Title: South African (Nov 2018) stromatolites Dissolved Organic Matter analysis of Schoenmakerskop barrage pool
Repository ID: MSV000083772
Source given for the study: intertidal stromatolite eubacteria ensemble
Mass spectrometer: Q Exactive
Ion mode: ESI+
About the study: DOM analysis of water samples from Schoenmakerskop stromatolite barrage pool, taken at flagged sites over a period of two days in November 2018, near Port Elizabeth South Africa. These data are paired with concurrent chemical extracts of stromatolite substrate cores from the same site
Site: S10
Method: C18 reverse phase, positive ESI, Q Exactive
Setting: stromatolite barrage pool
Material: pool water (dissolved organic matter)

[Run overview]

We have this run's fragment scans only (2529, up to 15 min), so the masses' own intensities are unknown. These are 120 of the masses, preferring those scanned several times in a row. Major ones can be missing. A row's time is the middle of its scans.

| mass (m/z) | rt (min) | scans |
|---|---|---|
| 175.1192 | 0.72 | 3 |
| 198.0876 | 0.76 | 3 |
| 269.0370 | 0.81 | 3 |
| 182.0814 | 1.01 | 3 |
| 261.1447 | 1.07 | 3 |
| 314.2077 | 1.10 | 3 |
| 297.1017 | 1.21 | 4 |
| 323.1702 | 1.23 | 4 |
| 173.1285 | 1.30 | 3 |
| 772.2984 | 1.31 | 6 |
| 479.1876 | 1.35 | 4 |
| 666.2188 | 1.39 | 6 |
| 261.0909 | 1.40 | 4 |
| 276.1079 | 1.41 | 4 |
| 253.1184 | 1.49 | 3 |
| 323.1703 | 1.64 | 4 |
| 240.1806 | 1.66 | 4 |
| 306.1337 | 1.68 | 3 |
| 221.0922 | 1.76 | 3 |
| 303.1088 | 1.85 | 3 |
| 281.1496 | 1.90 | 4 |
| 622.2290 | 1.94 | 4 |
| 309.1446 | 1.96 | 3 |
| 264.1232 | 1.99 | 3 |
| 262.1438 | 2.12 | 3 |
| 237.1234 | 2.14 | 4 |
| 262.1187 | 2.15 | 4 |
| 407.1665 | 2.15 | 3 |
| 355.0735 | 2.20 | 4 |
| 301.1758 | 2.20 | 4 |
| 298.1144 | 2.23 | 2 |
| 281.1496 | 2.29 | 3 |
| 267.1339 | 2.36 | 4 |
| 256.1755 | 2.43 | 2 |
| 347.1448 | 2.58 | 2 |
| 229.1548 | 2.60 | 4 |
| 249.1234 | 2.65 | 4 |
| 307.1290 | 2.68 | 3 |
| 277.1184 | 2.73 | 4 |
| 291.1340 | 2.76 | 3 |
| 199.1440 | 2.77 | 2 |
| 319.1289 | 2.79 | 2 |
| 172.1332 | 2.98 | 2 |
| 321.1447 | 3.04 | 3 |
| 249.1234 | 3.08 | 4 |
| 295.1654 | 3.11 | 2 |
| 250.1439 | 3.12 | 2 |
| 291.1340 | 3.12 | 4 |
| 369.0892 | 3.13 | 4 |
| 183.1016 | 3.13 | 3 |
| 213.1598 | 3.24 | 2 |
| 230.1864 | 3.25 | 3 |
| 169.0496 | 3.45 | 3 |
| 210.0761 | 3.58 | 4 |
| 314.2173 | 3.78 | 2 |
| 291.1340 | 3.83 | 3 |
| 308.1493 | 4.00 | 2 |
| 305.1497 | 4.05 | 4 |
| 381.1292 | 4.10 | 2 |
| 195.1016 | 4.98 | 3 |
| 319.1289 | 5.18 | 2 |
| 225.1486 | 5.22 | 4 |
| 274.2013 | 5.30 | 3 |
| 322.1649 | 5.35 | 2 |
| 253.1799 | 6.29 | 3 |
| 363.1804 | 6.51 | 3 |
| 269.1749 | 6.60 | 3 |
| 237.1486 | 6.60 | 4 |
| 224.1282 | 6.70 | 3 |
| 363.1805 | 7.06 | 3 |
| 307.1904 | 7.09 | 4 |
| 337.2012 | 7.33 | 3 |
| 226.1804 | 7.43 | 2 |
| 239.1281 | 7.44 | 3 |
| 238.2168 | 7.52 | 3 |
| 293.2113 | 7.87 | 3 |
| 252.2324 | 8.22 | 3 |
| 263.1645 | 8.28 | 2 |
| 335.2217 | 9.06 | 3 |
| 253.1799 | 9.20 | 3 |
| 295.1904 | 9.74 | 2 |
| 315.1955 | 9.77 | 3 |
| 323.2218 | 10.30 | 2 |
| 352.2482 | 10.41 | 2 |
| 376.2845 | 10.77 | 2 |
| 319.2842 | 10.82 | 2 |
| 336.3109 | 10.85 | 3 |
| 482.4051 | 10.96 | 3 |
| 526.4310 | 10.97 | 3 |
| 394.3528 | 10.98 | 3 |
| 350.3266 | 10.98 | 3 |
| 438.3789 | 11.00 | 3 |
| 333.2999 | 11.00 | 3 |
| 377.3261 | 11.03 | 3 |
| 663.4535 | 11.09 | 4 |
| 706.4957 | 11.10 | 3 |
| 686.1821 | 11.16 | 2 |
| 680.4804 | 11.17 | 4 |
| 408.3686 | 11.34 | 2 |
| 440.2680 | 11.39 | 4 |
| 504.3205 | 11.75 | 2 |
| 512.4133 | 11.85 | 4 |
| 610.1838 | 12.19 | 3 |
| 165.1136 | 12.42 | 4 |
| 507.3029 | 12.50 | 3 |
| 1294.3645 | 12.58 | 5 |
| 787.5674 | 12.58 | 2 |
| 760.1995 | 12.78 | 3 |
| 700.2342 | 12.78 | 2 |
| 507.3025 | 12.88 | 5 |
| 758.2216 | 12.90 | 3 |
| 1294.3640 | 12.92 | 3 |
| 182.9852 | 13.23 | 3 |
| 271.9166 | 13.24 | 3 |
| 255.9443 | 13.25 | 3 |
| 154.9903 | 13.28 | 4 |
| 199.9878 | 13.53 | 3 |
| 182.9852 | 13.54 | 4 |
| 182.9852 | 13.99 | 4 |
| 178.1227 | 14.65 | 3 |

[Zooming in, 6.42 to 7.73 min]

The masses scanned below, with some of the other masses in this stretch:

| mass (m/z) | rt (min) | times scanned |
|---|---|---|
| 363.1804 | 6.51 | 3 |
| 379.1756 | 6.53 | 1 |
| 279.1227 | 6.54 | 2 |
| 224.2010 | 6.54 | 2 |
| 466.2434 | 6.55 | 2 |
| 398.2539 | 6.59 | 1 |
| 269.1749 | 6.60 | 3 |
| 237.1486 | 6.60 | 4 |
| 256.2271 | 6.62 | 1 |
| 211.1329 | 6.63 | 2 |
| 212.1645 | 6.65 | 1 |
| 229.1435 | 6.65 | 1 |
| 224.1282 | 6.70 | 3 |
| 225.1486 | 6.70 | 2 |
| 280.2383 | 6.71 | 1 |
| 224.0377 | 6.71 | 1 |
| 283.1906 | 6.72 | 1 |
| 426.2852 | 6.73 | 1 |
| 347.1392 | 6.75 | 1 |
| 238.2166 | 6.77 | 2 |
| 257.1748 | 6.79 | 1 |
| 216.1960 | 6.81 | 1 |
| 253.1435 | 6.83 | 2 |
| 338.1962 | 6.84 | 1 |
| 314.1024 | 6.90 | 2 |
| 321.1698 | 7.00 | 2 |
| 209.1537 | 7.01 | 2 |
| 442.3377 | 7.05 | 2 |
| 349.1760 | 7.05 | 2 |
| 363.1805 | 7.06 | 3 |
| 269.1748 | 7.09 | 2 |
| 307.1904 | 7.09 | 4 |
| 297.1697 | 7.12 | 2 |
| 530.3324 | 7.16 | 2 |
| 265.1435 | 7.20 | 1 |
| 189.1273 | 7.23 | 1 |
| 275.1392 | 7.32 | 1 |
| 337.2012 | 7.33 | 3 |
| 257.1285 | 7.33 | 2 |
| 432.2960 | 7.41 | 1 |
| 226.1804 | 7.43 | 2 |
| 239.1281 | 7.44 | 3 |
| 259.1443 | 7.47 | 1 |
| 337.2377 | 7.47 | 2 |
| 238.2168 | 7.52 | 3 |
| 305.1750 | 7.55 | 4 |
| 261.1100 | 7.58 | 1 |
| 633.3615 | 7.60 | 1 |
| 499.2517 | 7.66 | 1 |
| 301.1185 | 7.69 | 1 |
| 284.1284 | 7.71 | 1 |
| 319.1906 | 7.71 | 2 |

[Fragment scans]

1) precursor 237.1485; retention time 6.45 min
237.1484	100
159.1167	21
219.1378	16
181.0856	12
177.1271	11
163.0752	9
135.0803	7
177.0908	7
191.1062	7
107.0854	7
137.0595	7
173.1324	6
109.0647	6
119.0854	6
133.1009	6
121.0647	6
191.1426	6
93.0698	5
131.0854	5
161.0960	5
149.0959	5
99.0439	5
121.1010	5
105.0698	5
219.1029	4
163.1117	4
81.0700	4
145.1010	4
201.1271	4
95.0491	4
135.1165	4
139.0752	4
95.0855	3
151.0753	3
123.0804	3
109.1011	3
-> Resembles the [M+H-H2O]+ spectrum of Walleminone (C=C1CC(O)C(O)C(C)C(=O)CC2C1CC2(C)C, m/z 235.1693); the precursor differs by +O -CH2. Ion formula C14H21O3+. The scaffold is a hypothesis.
Fragment ions: m/z 237.1484 C14H21O3+ (precursor) | m/z 219.1378 C14H19O2+ (loss of H2O) | m/z 201.1271 C14H17O+ (loss of 2 H2O) | m/z 191.1426 C13H19O+ (loss of CH2O2) | m/z 181.0856 C10H13O3+ (loss of C4H8) | m/z 177.1271 C12H17O+ (loss of C2H4O2) | m/z 177.0908 C11H13O2+ (loss of C3H8O) | m/z 173.1324 C13H17+ (loss of CH2O2 + H2O) | m/z 163.1117 C11H15O+ (loss of C3H6O2) | m/z 163.0752 C10H11O2+ (loss of C4H10O) | m/z 161.0960 C11H13O+ (loss of C3H8O2) | m/z 159.1167 C12H15+ (loss of C2H6O3) | m/z 149.0959 C10H13O+ (loss of C4H8O2) | m/z 145.1010 C11H13+ (loss of C3H8O3) | m/z 137.0595 C8H9O2+ (loss of C6H12O) | m/z 135.1165 C10H15+ (loss of C4H6O3) | m/z 135.0803 C9H11O+ (loss of C5H10O2) | m/z 133.1009 C10H13+ (loss of C4H8O3) | m/z 131.0854 C10H11+ (loss of C4H10O3) | m/z 123.0804 C8H11O+ (loss of C6H10O2) | m/z 121.0647 C8H9O+ (loss of C6H12O2) | m/z 119.0854 C9H11+ (loss of C5H10O3) | m/z 109.1011 C8H13+ (loss of C6H8O3) | m/z 109.0647 C7H9O+ (loss of C7H12O2) | m/z 107.0854 C8H11+ (loss of C6H10O3) | m/z 105.0698 C8H9+ (loss of C6H12O3) | m/z 95.0855 C7H11+ (loss of C7H10O3) | m/z 95.0491 C6H7O+ (loss of C8H14O2) | m/z 93.0698 C7H9+ (loss of C7H12O3) | m/z 81.0700 C6H9+ (loss of C8H12O3)

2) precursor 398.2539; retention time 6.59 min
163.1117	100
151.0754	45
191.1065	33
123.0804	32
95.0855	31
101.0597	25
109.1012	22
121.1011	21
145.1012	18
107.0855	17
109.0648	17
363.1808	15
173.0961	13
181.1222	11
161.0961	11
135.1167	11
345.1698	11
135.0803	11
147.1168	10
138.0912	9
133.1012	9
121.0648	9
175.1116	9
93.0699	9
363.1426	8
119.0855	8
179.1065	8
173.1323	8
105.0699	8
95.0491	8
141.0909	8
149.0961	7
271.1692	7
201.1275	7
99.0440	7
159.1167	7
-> C21H36NO6+; most likely C21H32O6 as [M+NH4]+. No structure assigned.
Fragment ions: m/z 271.1692 C18H23O2+ | m/z 201.1275 C14H17O+ | m/z 191.1065 C12H15O2+ | m/z 181.1222 C11H17O2+ | m/z 179.1065 C11H15O2+ | m/z 175.1116 C12H15O+ | m/z 173.1323 C13H17+ | m/z 173.0961 C12H13O+ | m/z 163.1117 C11H15O+ | m/z 161.0961 C11H13O+ | m/z 159.1167 C12H15+ | m/z 151.0754 C9H11O2+ | m/z 149.0961 C10H13O+ | m/z 147.1168 C11H15+ | m/z 145.1012 C11H13+ | m/z 141.0909 C8H13O2+ | m/z 135.1167 C10H15+ | m/z 135.0803 C9H11O+ | m/z 133.1012 C10H13+ | m/z 123.0804 C8H11O+ | m/z 121.0648 C8H9O+ | m/z 119.0855 C9H11+ | m/z 109.1012 C8H13+ | m/z 109.0648 C7H9O+ | m/z 107.0855 C8H11+ | m/z 105.0699 C8H9+ | m/z 101.0597 C5H9O2+ | m/z 99.0440 C5H7O2+ | m/z 95.0855 C7H11+ | m/z 95.0491 C6H7O+ | m/z 93.0699 C7H9+

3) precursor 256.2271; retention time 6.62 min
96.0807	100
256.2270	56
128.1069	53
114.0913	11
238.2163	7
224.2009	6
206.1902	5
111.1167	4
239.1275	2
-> Composition C15H30NO2+; not identified further.
Fragment ions: m/z 256.2270 C15H30NO2+ (precursor) | m/z 238.2163 C15H28NO+ (loss of H2O) | m/z 224.2009 C14H26NO+ (loss of CH4O) | m/z 206.1902 C14H24N+ | m/z 128.1069 C7H14NO+ (loss of C8H16O) | m/z 114.0913 C6H12NO+ (loss of C9H18O) | m/z 96.0807 C6H10N+ (loss of C9H20O2)

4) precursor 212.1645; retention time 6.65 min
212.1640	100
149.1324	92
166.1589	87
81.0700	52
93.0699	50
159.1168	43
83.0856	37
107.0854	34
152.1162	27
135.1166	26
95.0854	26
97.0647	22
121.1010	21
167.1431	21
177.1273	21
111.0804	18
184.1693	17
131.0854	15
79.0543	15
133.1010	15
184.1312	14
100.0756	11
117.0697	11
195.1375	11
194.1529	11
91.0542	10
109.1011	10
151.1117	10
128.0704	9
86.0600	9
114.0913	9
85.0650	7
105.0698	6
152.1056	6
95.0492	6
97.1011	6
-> Composition C12H22NO2+; not identified further.
Fragment ions: m/z 212.1640 C12H22NO2+ (precursor) | m/z 195.1375 C12H19O2+ (loss of NH3) | m/z 194.1529 C12H20NO+ (loss of H2O) | m/z 184.1693 C11H22NO+ (loss of CO) | m/z 177.1273 C12H17O+ (loss of H2O + NH3) | m/z 167.1431 C11H19O+ (loss of CH3NO) | m/z 166.1589 C11H20N+ (loss of CH2O2) | m/z 159.1168 C12H15+ (loss of 2 H2O + NH3) | m/z 151.1117 C10H15O+ (loss of C2H7NO) | m/z 149.1324 C11H17+ (loss of CH5NO2) | m/z 135.1166 C10H15+ (loss of C2H7NO2) | m/z 133.1010 C10H13+ | m/z 131.0854 C10H11+ | m/z 128.0704 C6H10NO2+ (loss of C6H12) | m/z 117.0697 C9H9+ | m/z 114.0913 C6H12NO+ (loss of C6H10O) | m/z 111.0804 C7H11O+ (loss of C5H11NO) | m/z 109.1011 C8H13+ (loss of C4H9NO2) | m/z 107.0854 C8H11+ (loss of C4H11NO2) | m/z 105.0698 C8H9+ | m/z 100.0756 C5H10NO+ (loss of C7H12O) | m/z 97.1011 C7H13+ (loss of C5H9NO2) | m/z 97.0647 C6H9O+ (loss of C6H13NO) | m/z 95.0854 C7H11+ (loss of C5H11NO2) | m/z 95.0492 C6H7O+ (loss of C6H15NO) | m/z 93.0699 C7H9+ (loss of C5H13NO2) | m/z 91.0542 C7H7+ | m/z 86.0600 C4H8NO+ (loss of C8H14O) | m/z 85.0650 C5H9O+ (loss of C7H13NO) | m/z 83.0856 C6H11+ (loss of C6H11NO2) | m/z 81.0700 C6H9+ (loss of C6H13NO2) | m/z 79.0543 C6H7+ (loss of C6H15NO2)

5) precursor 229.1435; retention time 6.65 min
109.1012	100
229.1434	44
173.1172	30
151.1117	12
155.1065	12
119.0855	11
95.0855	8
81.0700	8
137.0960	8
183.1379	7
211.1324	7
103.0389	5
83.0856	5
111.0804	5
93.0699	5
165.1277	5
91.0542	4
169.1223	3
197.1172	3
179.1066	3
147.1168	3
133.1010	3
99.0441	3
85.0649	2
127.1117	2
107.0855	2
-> C12H21O4+; most likely C12H20O4 as [M+H]+. No structure assigned.
Fragment ions: m/z 229.1434 C12H21O4+ (precursor) | m/z 211.1324 C12H19O3+ (loss of H2O) | m/z 183.1379 C11H19O2+ (loss of CH2O2) | m/z 173.1172 C9H17O3+ (loss of C3H4O) | m/z 165.1277 C11H17O+ (loss of CH2O2 + H2O) | m/z 155.1065 C9H15O2+ (loss of C3H6O2) | m/z 151.1117 C10H15O+ (loss of C2H6O3) | m/z 137.0960 C9H13O+ (loss of C3H8O3) | m/z 119.0855 C9H11+ | m/z 111.0804 C7H11O+ (loss of C5H10O3) | m/z 109.1012 C8H13+ (loss of C4H8O4) | m/z 103.0389 C4H7O3+ (loss of C8H14O) | m/z 95.0855 C7H11+ (loss of C5H10O4) | m/z 93.0699 C7H9+ (loss of C5H12O4) | m/z 91.0542 C7H7+ | m/z 83.0856 C6H11+ (loss of C6H10O4) | m/z 81.0700 C6H9+ (loss of C6H12O4)

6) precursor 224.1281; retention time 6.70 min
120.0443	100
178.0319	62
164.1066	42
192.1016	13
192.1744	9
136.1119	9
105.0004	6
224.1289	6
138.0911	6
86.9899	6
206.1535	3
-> Composition C12H18NO3+; not identified further. Class: Benzene and substituted derivatives.
Fragment ions: m/z 224.1289 C12H18NO3+ (precursor) | m/z 192.1016 C11H14NO2+ (loss of CH4O) | m/z 164.1066 C10H14NO+ (loss of C2H4O2) | m/z 138.0911 C8H12NO+ (loss of C4H6O2) | m/z 136.1119 C9H14N+ (loss of C3H4O3) | m/z 120.0443 C7H6NO+ (loss of C5H12O2)

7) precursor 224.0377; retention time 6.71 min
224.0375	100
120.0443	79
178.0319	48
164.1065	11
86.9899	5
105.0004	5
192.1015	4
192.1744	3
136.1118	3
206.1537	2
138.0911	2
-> C10H9NO3S, seen as [M+H]+; assigned to Dihydroaeruginoic acid, O=C(O)C1CSC(c2ccccc2O)=N1. Class: Carboxylic acids and derivatives.
Fragment ions: m/z 224.0375 C10H10NO3S+ (precursor) | m/z 178.0319 C9H8NOS+ (loss of CH2O2) | m/z 120.0443 C7H6NO+ (loss of C3H4O2S) | m/z 105.0004 C3H5O2S+ (loss of C7H5NO) | m/z 86.9899 C3H3OS+ (loss of C7H7NO2)
Structure candidates for C10H9NO3S [M+H]+, most likely first: 91% Dihydroaeruginoic acid, O=C(O)C1CSC(c2ccccc2O)=N1 | 9% none of these

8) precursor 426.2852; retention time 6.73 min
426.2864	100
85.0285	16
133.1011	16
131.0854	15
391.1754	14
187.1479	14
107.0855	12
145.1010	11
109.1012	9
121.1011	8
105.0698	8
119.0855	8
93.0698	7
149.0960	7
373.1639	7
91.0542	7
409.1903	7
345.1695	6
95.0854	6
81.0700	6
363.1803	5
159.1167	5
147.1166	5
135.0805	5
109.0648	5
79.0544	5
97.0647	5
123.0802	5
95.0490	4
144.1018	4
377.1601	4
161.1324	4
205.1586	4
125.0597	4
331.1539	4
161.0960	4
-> Level 3: CAR 16:3;O2 | C23H39NO6 | [M+H]+.
Fragment ions: m/z 426.2864 C23H40NO6+ (precursor) | m/z 205.1586 C14H21O+ | m/z 187.1479 C14H19+ | m/z 161.1324 C12H17+ | m/z 161.0960 C11H13O+ | m/z 159.1167 C12H15+ | m/z 149.0960 C10H13O+ | m/z 147.1166 C11H15+ | m/z 145.1010 C11H13+ | m/z 144.1018 C7H14NO2+ | m/z 135.0805 C9H11O+ | m/z 133.1011 C10H13+ | m/z 131.0854 C10H11+ | m/z 125.0597 C7H9O2+ | m/z 123.0802 C8H11O+ | m/z 119.0855 C9H11+ | m/z 109.1012 C8H13+ | m/z 109.0648 C7H9O+ | m/z 107.0855 C8H11+ | m/z 105.0698 C8H9+ | m/z 97.0647 C6H9O+ | m/z 95.0854 C7H11+ | m/z 95.0490 C6H7O+ | m/z 93.0698 C7H9+ | m/z 91.0542 C7H7+ | m/z 85.0285 C4H5O2+ | m/z 81.0700 C6H9+ | m/z 79.0544 C6H7+

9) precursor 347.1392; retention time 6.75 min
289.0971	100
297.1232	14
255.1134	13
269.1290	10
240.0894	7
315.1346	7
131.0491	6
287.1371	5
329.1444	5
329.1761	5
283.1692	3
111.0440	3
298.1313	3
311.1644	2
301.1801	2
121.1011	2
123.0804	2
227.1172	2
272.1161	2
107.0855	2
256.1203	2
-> Tentative formulas, best first: C21H19N2O3+ 0.72. If C21H19N2O3+: peaks explained: 297.1232 C17H17N2O3+, 289.0971 C18H13N2O2+, 255.1134 C15H15N2O2+, 131.0491 C9H7O+.

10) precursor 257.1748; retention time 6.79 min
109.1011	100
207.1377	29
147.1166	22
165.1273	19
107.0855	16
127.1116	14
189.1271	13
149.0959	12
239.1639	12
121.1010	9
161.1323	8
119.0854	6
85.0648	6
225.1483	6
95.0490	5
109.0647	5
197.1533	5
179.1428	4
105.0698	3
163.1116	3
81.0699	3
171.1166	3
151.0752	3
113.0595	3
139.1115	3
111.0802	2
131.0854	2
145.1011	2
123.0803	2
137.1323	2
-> C14H25O4+; most likely C14H24O4 as [M+H]+. No structure assigned.
Fragment ions: m/z 239.1639 C14H23O3+ (loss of H2O) | m/z 225.1483 C13H21O3+ (loss of CH4O) | m/z 207.1377 C13H19O2+ | m/z 197.1533 C12H21O2+ (loss of C2H4O2) | m/z 189.1271 C13H17O+ | m/z 165.1273 C11H17O+ (loss of C3H8O3) | m/z 161.1323 C12H17+ | m/z 147.1166 C11H15+ | m/z 127.1116 C8H15O+ (loss of C6H10O3) | m/z 119.0854 C9H11+ | m/z 109.1011 C8H13+ (loss of C6H12O4) | m/z 109.0647 C7H9O+ (loss of C7H16O3) | m/z 107.0855 C8H11+ (loss of C6H14O4) | m/z 95.0490 C6H7O+ (loss of C8H18O3) | m/z 85.0648 C5H9O+ (loss of C9H16O3)

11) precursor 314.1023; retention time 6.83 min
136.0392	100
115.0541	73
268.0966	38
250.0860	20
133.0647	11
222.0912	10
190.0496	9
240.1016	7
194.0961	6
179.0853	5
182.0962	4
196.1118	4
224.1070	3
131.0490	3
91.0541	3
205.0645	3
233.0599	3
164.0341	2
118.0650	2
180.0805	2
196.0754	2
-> Composition C17H16NO5+; not identified further. Class: Benzene and substituted derivatives.
Fragment ions: m/z 268.0966 C16H14NO3+ (loss of CH2O2) | m/z 250.0860 C16H12NO2+ (loss of CH2O2 + H2O) | m/z 240.1016 C15H14NO2+ (loss of C2H2O3) | m/z 222.0912 C15H12NO+ (loss of C2H4O4) | m/z 194.0961 C14H12N+ (loss of C3H4O5) | m/z 190.0496 C10H8NO3+ (loss of C7H8O2) | m/z 179.0853 C14H11+ (loss of C3H5NO5) | m/z 136.0392 C7H6NO2+ (loss of C10H10O3) | m/z 133.0647 C9H9O+ (loss of C8H7NO4) | m/z 115.0541 C9H7+ (loss of C8H9NO5)

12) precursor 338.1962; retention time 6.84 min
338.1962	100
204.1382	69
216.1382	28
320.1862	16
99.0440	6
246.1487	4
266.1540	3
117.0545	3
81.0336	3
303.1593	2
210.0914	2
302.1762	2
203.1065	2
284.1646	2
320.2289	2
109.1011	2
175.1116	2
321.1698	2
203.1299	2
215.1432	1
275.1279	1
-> Composition C18H28NO5+; not identified further.
Fragment ions: m/z 338.1962 C18H28NO5+ (precursor) | m/z 320.1862 C18H26NO4+ (loss of H2O) | m/z 266.1540 C18H20NO+ | m/z 246.1487 C15H20NO2+ (loss of C3H8O3) | m/z 216.1382 C14H18NO+ (loss of C4H10O4) | m/z 204.1382 C13H18NO+ (loss of C5H10O4) | m/z 117.0545 C5H9O3+ | m/z 99.0440 C5H7O2+

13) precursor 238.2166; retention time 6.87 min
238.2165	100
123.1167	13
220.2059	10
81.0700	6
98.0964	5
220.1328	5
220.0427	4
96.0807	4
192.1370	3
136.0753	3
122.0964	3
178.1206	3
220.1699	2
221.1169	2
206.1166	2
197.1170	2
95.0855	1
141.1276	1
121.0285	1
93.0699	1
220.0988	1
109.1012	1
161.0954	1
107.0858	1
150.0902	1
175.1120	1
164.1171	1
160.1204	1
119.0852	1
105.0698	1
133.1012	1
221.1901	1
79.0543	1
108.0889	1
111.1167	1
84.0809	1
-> Composition C15H28NO+; not identified further.
Fragment ions: m/z 238.2165 C15H28NO+ (precursor) | m/z 221.1901 C15H25O+ (loss of NH3) | m/z 220.2059 C15H26N+ (loss of H2O) | m/z 141.1276 C9H17O+ (loss of C6H11N) | m/z 123.1167 C9H15+ (loss of C6H13NO) | m/z 122.0964 C8H12N+ (loss of C7H16O) | m/z 119.0852 C9H11+ | m/z 111.1167 C8H15+ (loss of C7H13NO) | m/z 109.1012 C8H13+ (loss of C7H15NO) | m/z 107.0858 C8H11+ (loss of C7H17NO) | m/z 105.0698 C8H9+ | m/z 98.0964 C6H12N+ (loss of C9H16O) | m/z 96.0807 C6H10N+ (loss of C9H18O) | m/z 95.0855 C7H11+ (loss of C8H17NO) | m/z 93.0699 C7H9+ (loss of C8H19NO) | m/z 84.0809 C5H10N+ (loss of C10H18O) | m/z 81.0700 C6H9+ (loss of C9H19NO) | m/z 79.0543 C6H7+ (loss of C9H21NO)

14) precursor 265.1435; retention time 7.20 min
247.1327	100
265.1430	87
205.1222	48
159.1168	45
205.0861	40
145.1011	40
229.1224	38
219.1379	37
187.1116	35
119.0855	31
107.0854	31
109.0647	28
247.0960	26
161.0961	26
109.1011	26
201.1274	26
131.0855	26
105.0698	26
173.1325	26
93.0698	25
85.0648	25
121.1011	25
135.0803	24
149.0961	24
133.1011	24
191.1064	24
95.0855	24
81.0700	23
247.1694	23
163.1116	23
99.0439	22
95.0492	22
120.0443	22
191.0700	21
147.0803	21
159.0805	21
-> Composition C15H21O4+; not identified further. A better scan would help confirm this.
Fragment ions: m/z 265.1430 C15H21O4+ (precursor) | m/z 247.1327 C15H19O3+ (loss of H2O) | m/z 229.1224 C15H17O2+ (loss of 2 H2O) | m/z 219.1379 C14H19O2+ (loss of CH2O2) | m/z 205.1222 C13H17O2+ (loss of C2H4O2) | m/z 205.0861 C12H13O3+ (loss of C3H8O) | m/z 201.1274 C14H17O+ (loss of CH2O2 + H2O) | m/z 191.1064 C12H15O2+ (loss of C3H6O2) | m/z 191.0700 C11H11O3+ (loss of C4H10O) | m/z 187.1116 C13H15O+ (loss of C2H6O3) | m/z 173.1325 C13H17+ (loss of C2H4O4) | m/z 163.1116 C11H15O+ (loss of C4H6O3) | m/z 161.0961 C11H13O+ (loss of C4H8O3) | m/z 159.1168 C12H15+ (loss of C3H6O4) | m/z 159.0805 C11H11O+ (loss of C4H10O3) | m/z 149.0961 C10H13O+ (loss of C5H8O3) | m/z 147.0803 C10H11O+ (loss of C5H10O3) | m/z 145.1011 C11H13+ (loss of C4H8O4) | m/z 135.0803 C9H11O+ (loss of C6H10O3) | m/z 133.1011 C10H13+ (loss of C5H8O4) | m/z 131.0855 C10H11+ (loss of C5H10O4) | m/z 119.0855 C9H11+ (loss of C6H10O4) | m/z 109.1011 C8H13+ (loss of C7H8O4) | m/z 109.0647 C7H9O+ (loss of C8H12O3) | m/z 107.0854 C8H11+ (loss of C7H10O4) | m/z 105.0698 C8H9+ (loss of C7H12O4) | m/z 99.0439 C5H7O2+ (loss of C10H14O2) | m/z 95.0855 C7H11+ (loss of C8H10O4) | m/z 95.0492 C6H7O+ (loss of C9H14O3) | m/z 93.0698 C7H9+ (loss of C8H12O4) | m/z 85.0648 C5H9O+ (loss of C10H12O3) | m/z 81.0700 C6H9+ (loss of C9H12O4)

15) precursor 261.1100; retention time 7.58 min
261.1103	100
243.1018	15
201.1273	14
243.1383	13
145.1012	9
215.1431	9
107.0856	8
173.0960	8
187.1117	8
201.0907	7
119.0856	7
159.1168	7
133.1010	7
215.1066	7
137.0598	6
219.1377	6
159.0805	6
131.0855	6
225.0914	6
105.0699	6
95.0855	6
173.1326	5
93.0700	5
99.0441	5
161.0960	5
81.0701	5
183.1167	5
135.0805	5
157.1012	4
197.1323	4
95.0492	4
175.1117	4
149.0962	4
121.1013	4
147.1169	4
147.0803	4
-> C13H18NaO4+; most likely C13H18O4 as [M+Na]+. No structure assigned.
Fragment ions: m/z 261.1103 C13H18NaO4+ (precursor) | m/z 201.0907 C13H13O2+ | m/z 187.1117 C13H15O+ | m/z 175.1117 C12H15O+ (loss of CH3NaO3) | m/z 173.0960 C12H13O+ | m/z 161.0960 C11H13O+ (loss of C2H5NaO3) | m/z 159.1168 C12H15+ (loss of CH3NaO4) | m/z 159.0805 C11H11O+ | m/z 157.1012 C12H13+ | m/z 149.0962 C10H13O+ (loss of C3H5NaO3) | m/z 147.1169 C11H15+ (loss of C2H3NaO4) | m/z 147.0803 C10H11O+ (loss of C3H7NaO3) | m/z 145.1012 C11H13+ (loss of C2H5NaO4) | m/z 137.0598 C8H9O2+ (loss of C5H9NaO2) | m/z 135.0805 C9H11O+ (loss of C4H7NaO3) | m/z 133.1010 C10H13+ (loss of C3H5NaO4) | m/z 131.0855 C10H11+ (loss of C3H7NaO4) | m/z 119.0856 C9H11+ (loss of C4H7NaO4) | m/z 107.0856 C8H11+ (loss of C5H7NaO4) | m/z 105.0699 C8H9+ (loss of C5H9NaO4) | m/z 99.0441 C5H7O2+ (loss of C8H11NaO2) | m/z 95.0855 C7H11+ (loss of C6H7NaO4) | m/z 95.0492 C6H7O+ (loss of C7H11NaO3) | m/z 93.0700 C7H9+ (loss of C6H9NaO4) | m/z 81.0701 C6H9+ (loss of C7H9NaO4)

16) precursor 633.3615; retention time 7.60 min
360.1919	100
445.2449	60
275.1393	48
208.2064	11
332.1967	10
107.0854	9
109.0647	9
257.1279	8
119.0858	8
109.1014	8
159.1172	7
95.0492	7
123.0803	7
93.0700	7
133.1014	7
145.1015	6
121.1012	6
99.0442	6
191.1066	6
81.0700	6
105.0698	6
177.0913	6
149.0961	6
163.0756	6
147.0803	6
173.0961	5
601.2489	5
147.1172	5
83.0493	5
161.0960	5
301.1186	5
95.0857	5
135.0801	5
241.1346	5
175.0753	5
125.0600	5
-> Low-mass fragments fit 159.1172 C12H15+, 149.0961 C10H13O+, 147.1172 C11H15+, 145.1015 C11H13+, 133.1014 C10H13+, 123.0803 C8H11O+, 119.0858 C9H11+, 109.1014 C8H13+, 109.0647 C7H9O+, 107.0854 C8H11+, 105.0698 C8H9+, 99.0442 C5H7O2+, 95.0492 C6H7O+, 93.0700 C7H9+, 83.0493 C5H7O+, 81.0700 C6H9+.

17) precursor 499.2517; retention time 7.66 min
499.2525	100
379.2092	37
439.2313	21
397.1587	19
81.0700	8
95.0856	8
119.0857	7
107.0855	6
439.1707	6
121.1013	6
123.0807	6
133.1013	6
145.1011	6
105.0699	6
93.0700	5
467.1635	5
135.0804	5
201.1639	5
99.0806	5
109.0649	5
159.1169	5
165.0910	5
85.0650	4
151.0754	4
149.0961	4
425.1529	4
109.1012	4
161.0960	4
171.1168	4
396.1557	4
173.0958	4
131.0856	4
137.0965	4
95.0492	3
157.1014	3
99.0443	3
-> C23H40NaO10+; most likely C23H40O10 as [M+Na]+. No structure assigned. Another ion of the same compound would help confirm this.
Fragment ions: m/z 499.2525 C23H40NaO10+ (precursor) | m/z 379.2092 C19H32NaO6+ (loss of C4H8O4) | m/z 201.1639 C15H21+ | m/z 173.0958 C12H13O+ | m/z 171.1168 C13H15+ | m/z 165.0910 C10H13O2+ | m/z 161.0960 C11H13O+ | m/z 159.1169 C12H15+ | m/z 157.1014 C12H13+ | m/z 151.0754 C9H11O2+ | m/z 149.0961 C10H13O+ | m/z 145.1011 C11H13+ | m/z 137.0965 C9H13O+ | m/z 135.0804 C9H11O+ | m/z 133.1013 C10H13+ | m/z 131.0856 C10H11+ | m/z 123.0807 C8H11O+ | m/z 119.0857 C9H11+ | m/z 109.1012 C8H13+ | m/z 109.0649 C7H9O+ | m/z 107.0855 C8H11+ | m/z 105.0699 C8H9+ | m/z 99.0806 C6H11O+ | m/z 99.0443 C5H7O2+ | m/z 95.0856 C7H11+ | m/z 95.0492 C6H7O+ | m/z 93.0700 C7H9+ | m/z 85.0650 C5H9O+ | m/z 81.0700 C6H9+

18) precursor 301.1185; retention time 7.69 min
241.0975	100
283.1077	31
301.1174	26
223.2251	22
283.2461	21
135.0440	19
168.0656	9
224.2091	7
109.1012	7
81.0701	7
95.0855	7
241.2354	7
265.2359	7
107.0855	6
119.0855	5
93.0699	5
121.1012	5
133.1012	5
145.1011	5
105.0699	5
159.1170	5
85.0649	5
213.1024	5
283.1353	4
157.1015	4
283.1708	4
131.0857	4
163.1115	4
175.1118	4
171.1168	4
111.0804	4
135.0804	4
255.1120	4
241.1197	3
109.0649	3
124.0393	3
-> Composition C16H17N2O4+; not identified further.
Fragment ions: m/z 301.1174 C16H17N2O4+ (precursor) | m/z 283.1077 C16H15N2O3+ (loss of H2O) | m/z 241.0975 C14H13N2O2+ (loss of C2H4O2) | m/z 213.1024 C13H13N2O+ (loss of C3H4O3) | m/z 175.1118 C12H15O+ (loss of C4H2N2O3) | m/z 171.1168 C13H15+ (loss of C3H2N2O4) | m/z 168.0656 C8H10NO3+ (loss of C8H7NO) | m/z 159.1170 C12H15+ (loss of C4H2N2O4) | m/z 157.1015 C12H13+ (loss of C4H4N2O4) | m/z 145.1011 C11H13+ (loss of C5H4N2O4) | m/z 135.0440 C8H7O2+ (loss of C8H10N2O2) | m/z 133.1012 C10H13+ (loss of C6H4N2O4) | m/z 131.0857 C10H11+ (loss of C6H6N2O4) | m/z 119.0855 C9H11+ (loss of C7H6N2O4) | m/z 109.1012 C8H13+ (loss of C8H4N2O4) | m/z 107.0855 C8H11+ (loss of C8H6N2O4) | m/z 105.0699 C8H9+ (loss of C8H8N2O4) | m/z 95.0855 C7H11+ | m/z 93.0699 C7H9+ | m/z 85.0649 C5H9O+ | m/z 81.0701 C6H9+

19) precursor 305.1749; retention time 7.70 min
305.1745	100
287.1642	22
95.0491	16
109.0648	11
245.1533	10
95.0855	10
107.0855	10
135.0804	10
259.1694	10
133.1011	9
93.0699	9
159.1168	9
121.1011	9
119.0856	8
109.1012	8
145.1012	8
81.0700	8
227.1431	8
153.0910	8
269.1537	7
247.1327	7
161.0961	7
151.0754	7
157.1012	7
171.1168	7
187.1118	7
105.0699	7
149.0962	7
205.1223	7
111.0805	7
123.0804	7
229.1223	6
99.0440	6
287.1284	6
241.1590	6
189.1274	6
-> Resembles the [M+H-2H2O]+ spectrum of Dihydroartemisinin (CC1CCC2C(C)C(O)OC3OC4(C)CCC1C32OO4, m/z 249.1485); the precursor differs by +C3H4O. That gives C18H25O4+. Treat the relationship as a lead only.
Fragment ions: m/z 305.1745 C18H25O4+ (precursor) | m/z 287.1642 C18H23O3+ (loss of H2O) | m/z 269.1537 C18H21O2+ (loss of 2 H2O) | m/z 259.1694 C17H23O2+ (loss of CH2O2) | m/z 247.1327 C15H19O3+ (loss of C3H6O) | m/z 245.1533 C16H21O2+ (loss of C2H4O2) | m/z 241.1590 C17H21O+ (loss of CH2O2 + H2O) | m/z 229.1223 C15H17O2+ (loss of C3H8O2) | m/z 227.1431 C16H19O+ (loss of C2H6O3) | m/z 205.1223 C13H17O2+ (loss of C5H8O2) | m/z 189.1274 C13H17O+ (loss of C5H8O3) | m/z 187.1118 C13H15O+ (loss of C5H10O3) | m/z 171.1168 C13H15+ (loss of C5H10O4) | m/z 161.0961 C11H13O+ (loss of C7H12O3) | m/z 157.1012 C12H13+ (loss of C6H12O4) | m/z 153.0910 C9H13O2+ (loss of C9H12O2) | m/z 151.0754 C9H11O2+ (loss of C9H14O2) | m/z 149.0962 C10H13O+ (loss of C8H12O3) | m/z 145.1012 C11H13+ (loss of C7H12O4) | m/z 135.0804 C9H11O+ (loss of C9H14O3) | m/z 133.1011 C10H13+ (loss of C8H12O4) | m/z 123.0804 C8H11O+ (loss of C10H14O3) | m/z 119.0856 C9H11+ (loss of C9H14O4) | m/z 111.0805 C7H11O+ (loss of C11H14O3) | m/z 109.0648 C7H9O+ (loss of C11H16O3) | m/z 107.0855 C8H11+ (loss of C10H14O4) | m/z 105.0699 C8H9+ | m/z 95.0855 C7H11+ | m/z 95.0491 C6H7O+ | m/z 93.0699 C7H9+ | m/z 81.0700 C6H9+

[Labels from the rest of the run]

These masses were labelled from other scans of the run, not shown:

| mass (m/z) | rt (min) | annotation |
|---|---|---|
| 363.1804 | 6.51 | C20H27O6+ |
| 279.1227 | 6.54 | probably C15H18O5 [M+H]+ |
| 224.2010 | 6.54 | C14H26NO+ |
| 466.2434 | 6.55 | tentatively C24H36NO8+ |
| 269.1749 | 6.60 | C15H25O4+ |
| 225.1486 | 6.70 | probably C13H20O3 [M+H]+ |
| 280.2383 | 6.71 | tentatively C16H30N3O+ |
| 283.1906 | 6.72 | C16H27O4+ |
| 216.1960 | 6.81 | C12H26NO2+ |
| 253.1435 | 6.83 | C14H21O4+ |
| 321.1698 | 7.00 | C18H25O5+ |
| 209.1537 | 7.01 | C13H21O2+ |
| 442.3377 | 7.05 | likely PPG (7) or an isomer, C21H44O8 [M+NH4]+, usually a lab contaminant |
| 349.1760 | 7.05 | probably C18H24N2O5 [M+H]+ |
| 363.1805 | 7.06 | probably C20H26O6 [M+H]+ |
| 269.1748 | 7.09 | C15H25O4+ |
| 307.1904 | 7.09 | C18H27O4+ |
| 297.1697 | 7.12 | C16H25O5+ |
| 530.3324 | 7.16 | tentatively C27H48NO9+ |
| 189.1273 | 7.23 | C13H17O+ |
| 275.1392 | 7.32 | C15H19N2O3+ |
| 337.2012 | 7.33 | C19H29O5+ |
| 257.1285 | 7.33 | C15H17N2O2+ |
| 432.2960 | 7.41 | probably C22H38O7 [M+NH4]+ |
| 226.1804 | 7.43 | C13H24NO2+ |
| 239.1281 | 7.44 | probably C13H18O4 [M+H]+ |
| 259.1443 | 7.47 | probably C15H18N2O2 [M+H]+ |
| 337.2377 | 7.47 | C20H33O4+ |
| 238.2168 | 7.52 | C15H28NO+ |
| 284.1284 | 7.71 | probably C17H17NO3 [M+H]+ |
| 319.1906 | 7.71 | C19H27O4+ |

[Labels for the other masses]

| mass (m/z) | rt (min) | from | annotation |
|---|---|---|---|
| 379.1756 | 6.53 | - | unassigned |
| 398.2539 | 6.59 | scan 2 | probably C21H32O6 [M+NH4]+ |
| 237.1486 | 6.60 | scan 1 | C14H21O3+ |
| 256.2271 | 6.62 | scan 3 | C15H30NO2+ |
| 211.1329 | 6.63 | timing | probably [M+H-H2O]+ of the molecule that gives 229.1435 (C12H20O4) |
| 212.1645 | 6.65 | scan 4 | C12H22NO2+ |
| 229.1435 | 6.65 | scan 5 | probably C12H20O4 [M+H]+ |
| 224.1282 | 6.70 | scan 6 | C12H18NO3+ |
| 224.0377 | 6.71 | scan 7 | Dihydroaeruginoic acid, C10H9NO3S [M+H]+ |
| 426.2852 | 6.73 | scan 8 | CAR 16:3;O2, C23H39NO6 [M+H]+ |
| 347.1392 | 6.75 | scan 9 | unassigned |
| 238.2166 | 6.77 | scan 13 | C15H28NO+ |
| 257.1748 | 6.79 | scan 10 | probably C14H24O4 [M+H]+ |
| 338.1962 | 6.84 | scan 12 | C18H28NO5+ |
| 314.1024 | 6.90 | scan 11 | C17H16NO5+ |
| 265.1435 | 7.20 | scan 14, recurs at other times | probably C15H21O4+ (perhaps background, or a peak's tail) |
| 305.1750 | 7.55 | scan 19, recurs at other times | C18H25O4+ (perhaps background, or a peak's tail) |
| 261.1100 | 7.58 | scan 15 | probably C13H18O4 [M+Na]+ |
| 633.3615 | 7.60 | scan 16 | unassigned |
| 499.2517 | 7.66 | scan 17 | probably C23H40O10 [M+Na]+ |
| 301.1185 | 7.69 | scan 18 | C16H17N2O4+ |

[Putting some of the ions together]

- At 6.65 min, 2 masses probably come from one molecule, C12H20O4: 229.1435 [M+H]+ and 211.1329 [M+H-H2O]+.